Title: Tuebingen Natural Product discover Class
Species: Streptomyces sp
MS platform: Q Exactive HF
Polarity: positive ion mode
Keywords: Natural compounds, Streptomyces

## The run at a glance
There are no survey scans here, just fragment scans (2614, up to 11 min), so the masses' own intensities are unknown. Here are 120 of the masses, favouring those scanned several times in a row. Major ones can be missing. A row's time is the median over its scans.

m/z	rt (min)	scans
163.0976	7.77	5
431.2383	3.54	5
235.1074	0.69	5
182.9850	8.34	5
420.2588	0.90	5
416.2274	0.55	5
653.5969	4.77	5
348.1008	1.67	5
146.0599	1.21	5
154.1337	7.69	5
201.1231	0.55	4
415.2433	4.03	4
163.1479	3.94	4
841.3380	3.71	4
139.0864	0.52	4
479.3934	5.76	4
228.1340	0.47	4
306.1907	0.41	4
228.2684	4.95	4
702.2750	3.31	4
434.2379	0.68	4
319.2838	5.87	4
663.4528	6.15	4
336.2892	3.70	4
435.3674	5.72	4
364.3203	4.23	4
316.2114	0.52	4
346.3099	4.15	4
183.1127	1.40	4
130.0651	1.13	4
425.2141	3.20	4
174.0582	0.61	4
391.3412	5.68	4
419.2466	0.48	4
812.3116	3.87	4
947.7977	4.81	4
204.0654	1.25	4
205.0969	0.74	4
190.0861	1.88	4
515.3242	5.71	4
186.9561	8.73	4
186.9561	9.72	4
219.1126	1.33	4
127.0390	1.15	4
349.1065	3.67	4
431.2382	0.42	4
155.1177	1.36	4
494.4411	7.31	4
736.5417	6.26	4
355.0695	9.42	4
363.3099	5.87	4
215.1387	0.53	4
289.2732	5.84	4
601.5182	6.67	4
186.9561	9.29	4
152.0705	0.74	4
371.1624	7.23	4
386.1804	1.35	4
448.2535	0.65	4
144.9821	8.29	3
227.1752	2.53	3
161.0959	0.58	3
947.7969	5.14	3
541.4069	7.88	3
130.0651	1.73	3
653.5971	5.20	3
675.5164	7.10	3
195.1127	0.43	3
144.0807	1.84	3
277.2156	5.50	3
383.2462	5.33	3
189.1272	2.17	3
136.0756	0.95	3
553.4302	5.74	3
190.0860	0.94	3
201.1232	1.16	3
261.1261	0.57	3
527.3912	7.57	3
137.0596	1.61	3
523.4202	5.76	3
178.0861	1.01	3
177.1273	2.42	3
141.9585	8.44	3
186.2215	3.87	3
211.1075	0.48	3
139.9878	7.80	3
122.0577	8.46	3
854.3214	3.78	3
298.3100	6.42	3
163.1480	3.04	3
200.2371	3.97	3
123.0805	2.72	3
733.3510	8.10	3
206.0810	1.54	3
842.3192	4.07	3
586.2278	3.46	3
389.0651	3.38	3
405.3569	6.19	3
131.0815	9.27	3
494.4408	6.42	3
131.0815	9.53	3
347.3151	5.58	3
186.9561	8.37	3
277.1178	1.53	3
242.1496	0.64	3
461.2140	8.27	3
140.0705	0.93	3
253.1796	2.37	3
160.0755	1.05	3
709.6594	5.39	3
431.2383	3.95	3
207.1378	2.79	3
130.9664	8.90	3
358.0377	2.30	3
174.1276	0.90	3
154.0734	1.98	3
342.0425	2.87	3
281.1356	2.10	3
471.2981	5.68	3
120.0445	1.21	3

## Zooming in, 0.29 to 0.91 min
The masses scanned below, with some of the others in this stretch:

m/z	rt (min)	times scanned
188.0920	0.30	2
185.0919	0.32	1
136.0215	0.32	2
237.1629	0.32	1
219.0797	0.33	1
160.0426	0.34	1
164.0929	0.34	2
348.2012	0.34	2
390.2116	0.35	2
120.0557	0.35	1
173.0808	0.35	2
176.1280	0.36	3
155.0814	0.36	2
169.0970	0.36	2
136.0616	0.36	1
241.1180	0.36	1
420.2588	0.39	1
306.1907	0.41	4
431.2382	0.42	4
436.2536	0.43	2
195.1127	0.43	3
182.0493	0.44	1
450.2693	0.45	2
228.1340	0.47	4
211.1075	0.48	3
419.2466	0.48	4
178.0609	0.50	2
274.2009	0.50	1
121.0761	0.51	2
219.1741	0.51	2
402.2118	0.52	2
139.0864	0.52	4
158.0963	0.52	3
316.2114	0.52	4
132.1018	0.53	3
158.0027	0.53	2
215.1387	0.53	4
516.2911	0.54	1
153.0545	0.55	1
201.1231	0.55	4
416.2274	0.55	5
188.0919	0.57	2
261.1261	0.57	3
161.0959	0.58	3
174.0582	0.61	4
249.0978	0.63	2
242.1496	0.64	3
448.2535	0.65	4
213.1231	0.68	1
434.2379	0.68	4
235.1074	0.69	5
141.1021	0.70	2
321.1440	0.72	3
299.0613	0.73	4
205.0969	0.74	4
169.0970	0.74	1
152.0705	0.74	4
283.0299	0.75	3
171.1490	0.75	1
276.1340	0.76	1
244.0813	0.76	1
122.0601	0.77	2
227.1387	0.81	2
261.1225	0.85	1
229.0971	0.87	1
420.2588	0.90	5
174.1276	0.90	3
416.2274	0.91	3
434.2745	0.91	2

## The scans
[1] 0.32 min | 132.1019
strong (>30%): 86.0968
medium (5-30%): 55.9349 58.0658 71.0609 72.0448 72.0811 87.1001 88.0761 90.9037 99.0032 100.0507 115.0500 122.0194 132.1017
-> Ion C6H14NO2+, likely [M+H]+ of C6H13NO2; structure open. Confidence 0.97.
Fragment ions:
132.1017: C6H14NO2+ (precursor)
88.0761: C4H10NO+ (loss of C2H4O)
86.0968: C5H12N+ (loss of CH2O2)
72.0811: C4H10N+ (loss of C2H4O2)
72.0448: C3H6NO+ (loss of C3H8O)
58.0658: C3H8N+ (loss of C3H6O2)

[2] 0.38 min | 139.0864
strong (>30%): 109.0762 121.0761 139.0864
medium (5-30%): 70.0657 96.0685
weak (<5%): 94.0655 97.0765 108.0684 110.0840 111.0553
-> Ion C7H11N2O+, likely [M+H]+ of C7H10N2O; structure open. Confidence 0.92.
Ranked candidates for C7H10N2O [M+H]+:
2-(3-methylpyrazin-2-yl)ethanol, Cc1nccnc1CCO (0.30)
2-(6-methylpyrazin-2-yl)ethanol, Cc1cncc(CCO)n1 (0.21)
2-(5-methylpyrazin-2-yl)ethanol, Cc1cnc(CCO)cn1 (0.05)
3-(2-methyl-1H-imidazol-5-yl)prop-2-en-1-ol, Cc1ncc(C=CCO)[nH]1 (0.03)
not listed (0.41)
Fragment ions:
139.0864: C7H11N2O+ (precursor)
121.0761: C7H9N2+ (loss of H2O)
109.0762: C6H9N2+ (loss of CH2O)
94.0655: C6H8N+ (loss of CH3NO)
70.0657: C4H8N+ (loss of C3H3NO)

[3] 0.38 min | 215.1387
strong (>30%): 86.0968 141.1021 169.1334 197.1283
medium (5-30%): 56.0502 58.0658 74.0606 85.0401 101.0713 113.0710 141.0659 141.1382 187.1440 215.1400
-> Ion C10H19N2O3+, likely [M+H]+ of C10H18N2O3; structure open. Confidence 0.99.
Ranked candidates for C10H18N2O3 [M+H]+:
CC(C)CC1NC(=O)C(C(C)O)NC1=O (0.20)
3-butan-2-yl-6-(1-hydroxyethyl)piperazine-2,5-dione, CCC(C)C1NC(=O)C(C(C)O)NC1=O (in silico) (0.08)
not listed (0.72)
Fragment ions:
215.1400: C10H19N2O3+ (precursor)
197.1283: C10H17N2O2+ (loss of H2O)
187.1440: C9H19N2O2+ (loss of CO)
169.1334: C9H17N2O+ (loss of CH2O2)
141.1382: C8H17N2+ (loss of C2H2O3)
141.1021: C7H13N2O+ (loss of C3H6O2)
141.0659: C6H9N2O2+ (loss of C4H10O)
113.0710: C5H9N2O+
101.0713: C4H9N2O+
86.0968: C5H12N+
85.0401: C3H5N2O+
74.0606: C3H8NO+
58.0658: C3H8N+
56.0502: C3H6N+

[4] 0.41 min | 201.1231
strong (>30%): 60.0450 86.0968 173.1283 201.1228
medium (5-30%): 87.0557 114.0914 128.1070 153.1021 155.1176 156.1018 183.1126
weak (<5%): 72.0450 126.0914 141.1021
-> Ion C9H17N2O3+, likely [M+H]+ of C9H16N2O3; structure open. Confidence 0.90. Likely class: Carboxylic acids and derivatives.
Fragment ions:
201.1228: C9H17N2O3+ (precursor)
183.1126: C9H15N2O2+ (loss of H2O)
173.1283: C8H17N2O2+ (loss of CO)
156.1018: C8H14NO2+ (loss of CH3NO)
155.1176: C8H15N2O+ (loss of CH2O2)
153.1021: C8H13N2O+ (loss of CH4O2)
141.1021: C7H13N2O+ (loss of C2H4O2)
128.1070: C7H14NO+ (loss of C2H3NO2)
114.0914: C6H12NO+ (loss of C3H5NO2)
87.0557: C3H7N2O+
86.0968: C5H12N+
60.0450: C2H6NO+

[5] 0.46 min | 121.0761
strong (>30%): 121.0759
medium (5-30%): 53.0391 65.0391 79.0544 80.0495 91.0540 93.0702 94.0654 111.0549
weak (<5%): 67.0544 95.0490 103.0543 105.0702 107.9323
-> Ion formula C7H9N2+; adduct and structure open.

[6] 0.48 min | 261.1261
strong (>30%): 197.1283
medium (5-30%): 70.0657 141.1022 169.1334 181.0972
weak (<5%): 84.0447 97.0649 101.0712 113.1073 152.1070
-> Ion C11H21N2O3S+, likely [M+H]+ of C11H20N2O3S; structure open. Confidence 0.97. Likely class: Carboxylic acids and derivatives.
Fragment ions:
197.1283: C10H17N2O2+ (loss of CH4OS)
181.0972: C9H13N2O2+
169.1334: C9H17N2O+ (loss of C2H4O2S)
141.1022: C7H13N2O+
101.0712: C4H9N2O+
70.0657: C4H8N+

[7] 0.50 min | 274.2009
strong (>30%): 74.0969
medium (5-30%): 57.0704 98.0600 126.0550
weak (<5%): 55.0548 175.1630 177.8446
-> Best ion formula, uncertain: C14H28NO4+. Confidence 0.81.
Fragment ions:
126.0550: C6H8NO2+
98.0600: C5H8NO+
74.0969: C4H12N+
57.0704: C4H9+

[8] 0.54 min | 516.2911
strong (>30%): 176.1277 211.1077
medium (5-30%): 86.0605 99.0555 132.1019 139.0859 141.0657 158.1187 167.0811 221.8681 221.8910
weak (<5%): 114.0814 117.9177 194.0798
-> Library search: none. No formula scored well. By mass alone: 141.0657 C6H9N2O2+, 132.1019 C6H14NO2+, 99.0555 C4H7N2O+, 86.0605 C4H8NO+.

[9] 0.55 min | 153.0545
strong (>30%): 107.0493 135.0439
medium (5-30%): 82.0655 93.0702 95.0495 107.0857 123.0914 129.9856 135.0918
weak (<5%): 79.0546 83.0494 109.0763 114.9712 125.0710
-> Ion formula C8H9O3+; adduct and structure open. May be an in-source fragment. Confidence 1.00.
Fragment ions:
135.0439: C8H7O2+ (loss of H2O)
107.0493: C7H7O+ (loss of CH2O2)
95.0495: C6H7O+ (loss of C2H2O2)
83.0494: C5H7O+ (loss of C3H2O2)

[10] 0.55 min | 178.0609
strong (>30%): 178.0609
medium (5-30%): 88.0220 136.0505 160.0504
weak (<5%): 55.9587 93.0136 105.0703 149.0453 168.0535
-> Ion formula C8H8N3O2+; adduct and structure open. Confidence 0.99.
Fragment ions:
178.0609: C8H8N3O2+ (precursor)
160.0504: C8H6N3O+ (loss of H2O)
136.0505: C6H6N3O+ (loss of C2H2O)

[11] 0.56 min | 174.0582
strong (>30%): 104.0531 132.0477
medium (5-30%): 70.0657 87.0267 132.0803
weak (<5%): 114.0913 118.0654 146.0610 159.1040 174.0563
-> Ion formula C7H12NO2S+; adduct and structure open. Confidence 1.00.
Fragment ions:
132.0477: C5H10NOS+ (loss of C2H2O)
104.0531: C4H10NS+ (loss of C3H2O2)
87.0267: C4H7S+ (loss of C3H5NO2)
70.0657: C4H8N+

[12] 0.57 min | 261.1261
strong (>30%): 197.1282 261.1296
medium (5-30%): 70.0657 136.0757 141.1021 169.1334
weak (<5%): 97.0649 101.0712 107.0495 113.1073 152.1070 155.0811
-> Ion C11H21N2O3S+, likely [M+H]+ of C11H20N2O3S; structure open. Confidence 0.97. Likely class: Carboxylic acids and derivatives.
Fragment ions:
261.1296: C11H21N2O3S+ (precursor)
197.1282: C10H17N2O2+ (loss of CH4OS)
169.1334: C9H17N2O+ (loss of C2H4O2S)
141.1021: C7H13N2O+
136.0757: C8H10NO+
107.0495: C7H7O+
70.0657: C4H8N+

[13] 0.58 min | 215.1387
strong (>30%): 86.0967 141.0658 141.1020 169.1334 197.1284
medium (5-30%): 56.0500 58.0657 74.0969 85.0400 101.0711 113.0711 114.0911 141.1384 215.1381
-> Ion C10H19N2O3+, likely [M+H]+ of C10H18N2O3; structure open. Confidence 0.99.
Ranked candidates for C10H18N2O3 [M+H]+:
CC(C)CC1NC(=O)C(C(C)O)NC1=O (0.20)
3-butan-2-yl-6-(1-hydroxyethyl)piperazine-2,5-dione, CCC(C)C1NC(=O)C(C(C)O)NC1=O (in silico) (0.08)
not listed (0.72)
Fragment ions:
215.1381: C10H19N2O3+ (precursor)
197.1284: C10H17N2O2+ (loss of H2O)
169.1334: C9H17N2O+ (loss of CH2O2)
141.1384: C8H17N2+ (loss of C2H2O3)
141.1020: C7H13N2O+ (loss of C3H6O2)
141.0658: C6H9N2O2+ (loss of C4H10O)
114.0911: C6H12NO+
113.0711: C5H9N2O+
101.0711: C4H9N2O+
86.0967: C5H12N+
85.0400: C3H5N2O+
74.0969: C4H12N+
58.0657: C3H8N+
56.0500: C3H6N+

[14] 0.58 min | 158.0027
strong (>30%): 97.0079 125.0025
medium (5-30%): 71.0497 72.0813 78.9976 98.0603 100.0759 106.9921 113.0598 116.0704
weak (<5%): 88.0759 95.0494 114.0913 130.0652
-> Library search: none. No formula scored well.

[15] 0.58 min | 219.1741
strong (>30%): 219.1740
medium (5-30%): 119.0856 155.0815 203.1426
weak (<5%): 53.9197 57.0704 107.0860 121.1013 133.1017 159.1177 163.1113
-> Ion formula C15H23O+; adduct and structure open. Confidence 1.00.
Fragment ions:
219.1740: C15H23O+ (precursor)
203.1426: C14H19O+ (loss of CH4)
163.1113: C11H15O+ (loss of C4H8)
159.1177: C12H15+ (loss of C3H8O)
133.1017: C10H13+ (loss of C5H10O)
121.1013: C9H13+ (loss of C6H10O)
119.0856: C9H11+
107.0860: C8H11+
57.0704: C4H9+

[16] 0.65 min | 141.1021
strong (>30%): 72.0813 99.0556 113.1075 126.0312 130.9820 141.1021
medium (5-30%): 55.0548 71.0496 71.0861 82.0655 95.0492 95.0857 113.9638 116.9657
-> Ion formula C7H13N2O+; adduct and structure open. May be an in-source fragment.

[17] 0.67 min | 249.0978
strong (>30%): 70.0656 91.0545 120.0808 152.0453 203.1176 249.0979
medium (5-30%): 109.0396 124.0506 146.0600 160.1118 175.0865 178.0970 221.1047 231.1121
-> Ion formula C11H13N4O3+; adduct and structure open. Confidence 0.98. Likely class: Carboxylic acids and derivatives.
Fragment ions:
249.0979: C11H13N4O3+ (precursor)
178.0970: C9H12N3O+ (loss of C2HNO2)
175.0865: C10H11N2O+ (loss of CH2N2O2)
152.0453: C6H6N3O2+ (loss of C5H7NO)
146.0600: C9H8NO+
124.0506: C5H6N3O+
120.0808: C8H10N+
109.0396: C5H5N2O+
91.0545: C7H7+
70.0656: C4H8N+

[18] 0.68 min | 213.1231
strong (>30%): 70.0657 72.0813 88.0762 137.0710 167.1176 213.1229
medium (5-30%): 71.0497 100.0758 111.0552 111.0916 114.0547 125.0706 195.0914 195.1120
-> Ion C10H17N2O3+, likely [M+H]+ of C10H16N2O3; structure open. Confidence 0.91. Likely class: Carboxylic acids and derivatives.
Ranked candidates for C10H16N2O3 [M+H]+:
Pro-Pro, O=C(O)C1CCCN1C(=O)C1CCCN1 (0.06)
staphyloamide B, CC(C)C1NC(=O)C2(O)CCCN2C1=O (0.05)
CC(C)C1N=C(O)C2CCC(O)N2C1=O (in silico) (0.04)
not listed (0.85)
Fragment ions:
213.1229: C10H17N2O3+ (precursor)
195.1120: C10H15N2O2+ (loss of H2O)
167.1176: C9H15N2O+ (loss of CH2O2)
137.0710: C7H9N2O+ (loss of C3H8O2)
125.0706: C6H9N2O+ (loss of C4H8O2)
114.0547: C5H8NO2+ (loss of C5H9NO)
111.0916: C6H11N2+
111.0552: C5H7N2O+
100.0758: C5H10NO+
88.0762: C4H10NO+
72.0813: C4H10N+
71.0497: C4H7O+
70.0657: C4H8N+

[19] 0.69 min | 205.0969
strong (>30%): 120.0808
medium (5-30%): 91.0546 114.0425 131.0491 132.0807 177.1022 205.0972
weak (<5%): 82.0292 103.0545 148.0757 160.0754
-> Ion C11H13N2O2+, likely [M+H]+ of C11H12N2O2; structure open. Confidence 0.99. Likely class: Carboxylic acids and derivatives.
Ranked candidates for C11H12N2O2 [M+H]+:
O=C1CNC(=O)C(Cc2ccccc2)N1 (0.35)
not listed (0.65)
Fragment ions:
205.0972: C11H13N2O2+ (precursor)
177.1022: C10H13N2O+ (loss of CO)
160.0754: C10H10NO+ (loss of CH3NO)
148.0757: C9H10NO+ (loss of C2H3NO)
132.0807: C9H10N+ (loss of C2H3NO2)
131.0491: C9H7O+ (loss of C2H6N2O)
120.0808: C8H10N+ (loss of C3H3NO2)
91.0546: C7H7+

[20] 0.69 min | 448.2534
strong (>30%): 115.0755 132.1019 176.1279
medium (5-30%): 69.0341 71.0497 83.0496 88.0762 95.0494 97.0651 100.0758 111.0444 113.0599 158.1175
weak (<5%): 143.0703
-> Ion formula C21H38NO9+; adduct and structure open. Confidence 0.92.
Fragment ions:
176.1279: C8H18NO3+
158.1175: C8H16NO2+
143.0703: C7H11O3+
132.1019: C6H14NO2+
115.0755: C6H11O2+
113.0599: C6H9O2+
111.0444: C6H7O2+
100.0758: C5H10NO+
97.0651: C6H9O+
95.0494: C6H7O+
88.0762: C4H10NO+
83.0496: C5H7O+
71.0497: C4H7O+
69.0341: C4H5O+

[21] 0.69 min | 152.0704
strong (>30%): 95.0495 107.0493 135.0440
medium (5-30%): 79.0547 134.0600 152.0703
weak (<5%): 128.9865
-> Ion formula C8H10NO2+; adduct and structure open. Confidence 1.00.
Fragment ions:
152.0703: C8H10NO2+ (precursor)
135.0440: C8H7O2+ (loss of NH3)
134.0600: C8H8NO+ (loss of H2O)
107.0493: C7H7O+ (loss of CH3NO)
95.0495: C6H7O+ (loss of C2H3NO)
79.0547: C6H7+ (loss of C2H3NO2)

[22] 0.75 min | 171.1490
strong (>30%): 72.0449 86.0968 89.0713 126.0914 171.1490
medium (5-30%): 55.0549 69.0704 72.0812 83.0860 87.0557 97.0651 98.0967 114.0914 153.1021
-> Ion C9H19N2O+, likely [M+H]+ of C9H18N2O; structure open. Confidence 0.91.
Ranked candidates for C9H18N2O [M+H]+:
3-Cyclohexyl-1,1-dimethylurea, CN(C)C(=O)NC1CCCCC1 (0.37)
not listed (0.63)
Fragment ions:
171.1490: C9H19N2O+ (precursor)
126.0914: C7H12NO+ (loss of C2H7N)
114.0914: C6H12NO+ (loss of C3H7N)
98.0967: C6H12N+ (loss of C3H7NO)
97.0651: C6H9O+ (loss of C3H10N2)
89.0713: C3H9N2O+ (loss of C6H10)
87.0557: C3H7N2O+ (loss of C6H12)
86.0968: C5H12N+ (loss of C4H7NO)
83.0860: C6H11+ (loss of C3H8N2O)
72.0812: C4H10N+ (loss of C5H9NO)
72.0449: C3H6NO+ (loss of C6H13N)
69.0704: C5H9+
55.0549: C4H7+

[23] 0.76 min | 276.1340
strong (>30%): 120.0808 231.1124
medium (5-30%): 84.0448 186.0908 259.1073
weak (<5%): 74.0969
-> Ion formula C14H18N3O3+; adduct and structure open. Confidence 1.00. Likely class: Carboxylic acids and derivatives.
Fragment ions:
259.1073: C14H15N2O3+ (loss of NH3)
231.1124: C13H15N2O2+ (loss of CH3NO)
186.0908: C12H12NO+ (loss of C2H6N2O2)
120.0808: C8H10N+
84.0448: C4H6NO+
74.0969: C4H12N+

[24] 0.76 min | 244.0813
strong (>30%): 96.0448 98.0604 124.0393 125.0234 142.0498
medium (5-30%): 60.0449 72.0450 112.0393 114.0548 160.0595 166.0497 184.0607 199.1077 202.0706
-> Ion formula C10H14NO6+; adduct and structure open. Confidence 1.00.
Fragment ions:
202.0706: C8H12NO5+ (loss of C2H2O)
184.0607: C8H10NO4+ (loss of C2H4O2)
166.0497: C8H8NO3+ (loss of C2H6O3)
142.0498: C6H8NO3+
125.0234: C6H5O3+
124.0393: C6H6NO2+
114.0548: C5H8NO2+
112.0393: C5H6NO2+
98.0604: C5H8NO+
96.0448: C5H6NO+
72.0450: C3H6NO+
60.0449: C2H6NO+

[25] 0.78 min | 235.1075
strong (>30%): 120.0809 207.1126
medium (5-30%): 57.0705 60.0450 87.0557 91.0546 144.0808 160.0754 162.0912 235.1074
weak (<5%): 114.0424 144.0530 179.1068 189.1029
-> Tentatively CYCLO(-PHE-SER), O=C1NC(Cc2ccccc2)C(=O)NC1CO or a related isomer (C12H14N2O3, [M+H]+). Confidence 0.62. Likely class: Carboxylic acids and derivatives.
Fragment ions:
235.1074: C12H15N2O3+ (precursor)
207.1126: C11H15N2O2+ (loss of CO)
189.1029: C11H13N2O+ (loss of CH2O2)
179.1068: C11H15O2+ (loss of CN2O)
162.0912: C10H12NO+ (loss of C2H3NO2)
160.0754: C10H10NO+ (loss of C2H5NO2)
144.0808: C10H10N+ (loss of C2H5NO3)
120.0809: C8H10N+
91.0546: C7H7+
87.0557: C3H7N2O+
60.0450: C2H6NO+
57.0705: C4H9+

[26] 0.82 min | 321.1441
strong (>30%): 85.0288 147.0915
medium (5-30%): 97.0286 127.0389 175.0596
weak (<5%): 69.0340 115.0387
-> Ion C16H21N2O5+, likely [M+H]+ of C16H20N2O5; structure open. Confidence 0.77. Likely class: Nucleoside and nucleotide analogues.
Ranked candidates for C16H20N2O5 [M+H]+:
CC(=O)OC1C(O)C(CO)OC1n1cnc2cc(C)c(C)cc21 (in silico) (0.13)
not listed (0.87)
Fragment ions:
175.0596: C7H11O5+
147.0915: C9H11N2+
127.0389: C6H7O3+
97.0286: C5H5O2+
85.0288: C4H5O2+

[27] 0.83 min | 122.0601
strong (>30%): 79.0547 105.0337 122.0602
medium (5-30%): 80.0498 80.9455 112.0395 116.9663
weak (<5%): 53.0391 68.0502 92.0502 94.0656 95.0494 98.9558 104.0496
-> Best ion formula, uncertain: C7H8NO+. Confidence 0.74.
Ranked candidates for C7H7NO [M+H]+:
Benzamide, NC(=O)c1ccccc1 (0.41)
4-azatricyclo[3.3.0.02,8]oct-6-en-3-one, O=C1NC2C=CC3C1C23 (0.04)
not listed (0.55)
Fragment ions:
122.0602: C7H8NO+ (precursor)
105.0337: C7H5O+ (loss of NH3)
95.0494: C6H7O+ (loss of HCN)
94.0656: C6H8N+ (loss of CO)
80.0498: C5H6N+ (loss of C2H2O)
79.0547: C6H7+ (loss of HNCO)

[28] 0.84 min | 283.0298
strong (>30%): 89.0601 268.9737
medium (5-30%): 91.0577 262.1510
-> Reads as inorganic or metal-containing ion. A better scan would help confirm this. Confidence 0.78.

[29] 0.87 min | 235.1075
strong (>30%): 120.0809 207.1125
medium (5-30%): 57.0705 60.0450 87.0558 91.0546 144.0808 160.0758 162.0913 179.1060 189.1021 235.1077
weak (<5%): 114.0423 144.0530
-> Tentatively CYCLO(-PHE-SER), O=C1NC(Cc2ccccc2)C(=O)NC1CO or a related isomer (C12H14N2O3, [M+H]+). Confidence 0.62. Likely class: Carboxylic acids and derivatives.
Fragment ions:
235.1077: C12H15N2O3+ (precursor)
207.1125: C11H15N2O2+ (loss of CO)
189.1021: C11H13N2O+ (loss of CH2O2)
179.1060: C11H15O2+ (loss of CN2O)
162.0913: C10H12NO+ (loss of C2H3NO2)
160.0758: C10H10NO+ (loss of C2H5NO2)
144.0808: C10H10N+ (loss of C2H5NO3)
120.0809: C8H10N+
91.0546: C7H7+
87.0558: C3H7N2O+
60.0450: C2H6NO+
57.0705: C4H9+

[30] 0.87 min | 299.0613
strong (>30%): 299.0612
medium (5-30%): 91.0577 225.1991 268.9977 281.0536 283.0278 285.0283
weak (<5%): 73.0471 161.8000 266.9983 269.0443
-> Reads as metal adduct ion. Confidence 0.52.

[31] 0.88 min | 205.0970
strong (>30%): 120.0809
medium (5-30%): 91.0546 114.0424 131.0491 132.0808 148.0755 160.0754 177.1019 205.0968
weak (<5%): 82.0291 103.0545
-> Tentatively O=C1CNC(=O)C(Cc2ccccc2)N1 or a related isomer (C11H12N2O2, [M+H]+). Confidence 0.58. Likely class: Carboxylic acids and derivatives.
Fragment ions:
205.0968: C11H13N2O2+ (precursor)
177.1019: C10H13N2O+ (loss of CO)
160.0754: C10H10NO+ (loss of CH3NO)
148.0755: C9H10NO+ (loss of C2H3NO)
132.0808: C9H10N+ (loss of C2H3NO2)
131.0491: C9H7O+ (loss of C2H6N2O)
120.0809: C8H10N+ (loss of C3H3NO2)
91.0546: C7H7+

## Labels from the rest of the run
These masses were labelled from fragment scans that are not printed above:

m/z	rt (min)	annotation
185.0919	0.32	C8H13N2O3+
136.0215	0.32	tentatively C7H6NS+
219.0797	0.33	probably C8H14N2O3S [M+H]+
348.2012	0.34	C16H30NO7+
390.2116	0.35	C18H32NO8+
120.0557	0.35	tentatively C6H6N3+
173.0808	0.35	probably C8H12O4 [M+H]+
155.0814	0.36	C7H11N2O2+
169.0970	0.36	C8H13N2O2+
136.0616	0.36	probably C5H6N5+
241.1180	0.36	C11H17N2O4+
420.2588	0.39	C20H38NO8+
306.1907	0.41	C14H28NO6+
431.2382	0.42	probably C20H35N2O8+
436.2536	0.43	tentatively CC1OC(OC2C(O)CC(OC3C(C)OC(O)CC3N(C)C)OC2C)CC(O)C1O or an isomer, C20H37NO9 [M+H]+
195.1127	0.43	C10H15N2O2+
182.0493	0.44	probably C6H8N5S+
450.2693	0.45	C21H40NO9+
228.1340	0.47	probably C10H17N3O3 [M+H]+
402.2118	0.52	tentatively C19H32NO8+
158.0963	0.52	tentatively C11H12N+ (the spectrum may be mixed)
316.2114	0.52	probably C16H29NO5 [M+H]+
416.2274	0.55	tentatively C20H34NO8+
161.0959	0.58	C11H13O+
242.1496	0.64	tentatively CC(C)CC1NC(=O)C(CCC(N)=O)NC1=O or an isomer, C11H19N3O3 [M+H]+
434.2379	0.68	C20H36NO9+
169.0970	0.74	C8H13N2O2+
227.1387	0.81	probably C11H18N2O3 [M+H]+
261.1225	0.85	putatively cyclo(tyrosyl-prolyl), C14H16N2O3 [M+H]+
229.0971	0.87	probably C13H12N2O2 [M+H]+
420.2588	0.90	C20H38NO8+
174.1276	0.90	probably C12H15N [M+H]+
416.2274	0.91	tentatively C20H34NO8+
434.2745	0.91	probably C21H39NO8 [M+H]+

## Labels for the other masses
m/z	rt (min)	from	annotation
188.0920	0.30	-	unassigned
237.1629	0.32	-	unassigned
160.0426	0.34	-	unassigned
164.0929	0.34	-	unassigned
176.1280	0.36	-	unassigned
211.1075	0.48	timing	probably [M+H-NH3]+ of the molecule that gives 228.1340 (C10H17N3O3)
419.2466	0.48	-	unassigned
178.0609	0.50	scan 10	C8H8N3O2+
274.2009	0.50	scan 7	tentatively C14H28NO4+
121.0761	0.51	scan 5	probably C7H9N2+
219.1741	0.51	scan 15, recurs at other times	C15H23O+ (perhaps background, or a peak's tail)
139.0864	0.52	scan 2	probably C7H10N2O [M+H]+
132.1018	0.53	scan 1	probably C6H13NO2 [M+H]+
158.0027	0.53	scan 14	unassigned
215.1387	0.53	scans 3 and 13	probably C10H18N2O3 [M+H]+
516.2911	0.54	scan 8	unassigned
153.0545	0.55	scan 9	C8H9O3+
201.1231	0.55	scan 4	probably C9H16N2O3 [M+H]+
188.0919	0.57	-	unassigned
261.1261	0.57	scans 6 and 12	probably C11H20N2O3S [M+H]+
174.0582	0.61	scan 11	C7H12NO2S+
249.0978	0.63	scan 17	C11H13N4O3+
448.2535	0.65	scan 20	C21H38NO9+
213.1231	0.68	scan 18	probably C10H16N2O3 [M+H]+
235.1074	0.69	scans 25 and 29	tentatively CYCLO(-PHE-SER) or an isomer, C12H14N2O3 [M+H]+
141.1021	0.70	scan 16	probably C7H13N2O+
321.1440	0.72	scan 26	probably C16H20N2O5 [M+H]+
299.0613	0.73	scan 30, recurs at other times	probably a metal adduct ion (perhaps background, or a peak's tail)
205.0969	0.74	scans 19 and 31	tentatively O=C1CNC(=O)C(Cc2ccccc2)N1 or an isomer, C11H12N2O2 [M+H]+
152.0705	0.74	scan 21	C8H10NO2+
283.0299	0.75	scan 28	probably an inorganic or metal-containing ion
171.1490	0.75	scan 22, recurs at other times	probably C9H18N2O [M+H]+ (perhaps background, or a peak's tail)
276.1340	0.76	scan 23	C14H18N3O3+
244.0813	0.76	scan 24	C10H14NO6+
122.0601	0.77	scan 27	tentatively C7H8NO+

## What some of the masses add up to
- At 0.47 min, 2 masses probably come from one molecule, C10H17N3O3: 228.1340 [M+H]+ and 211.1075 [M+H-NH3]+.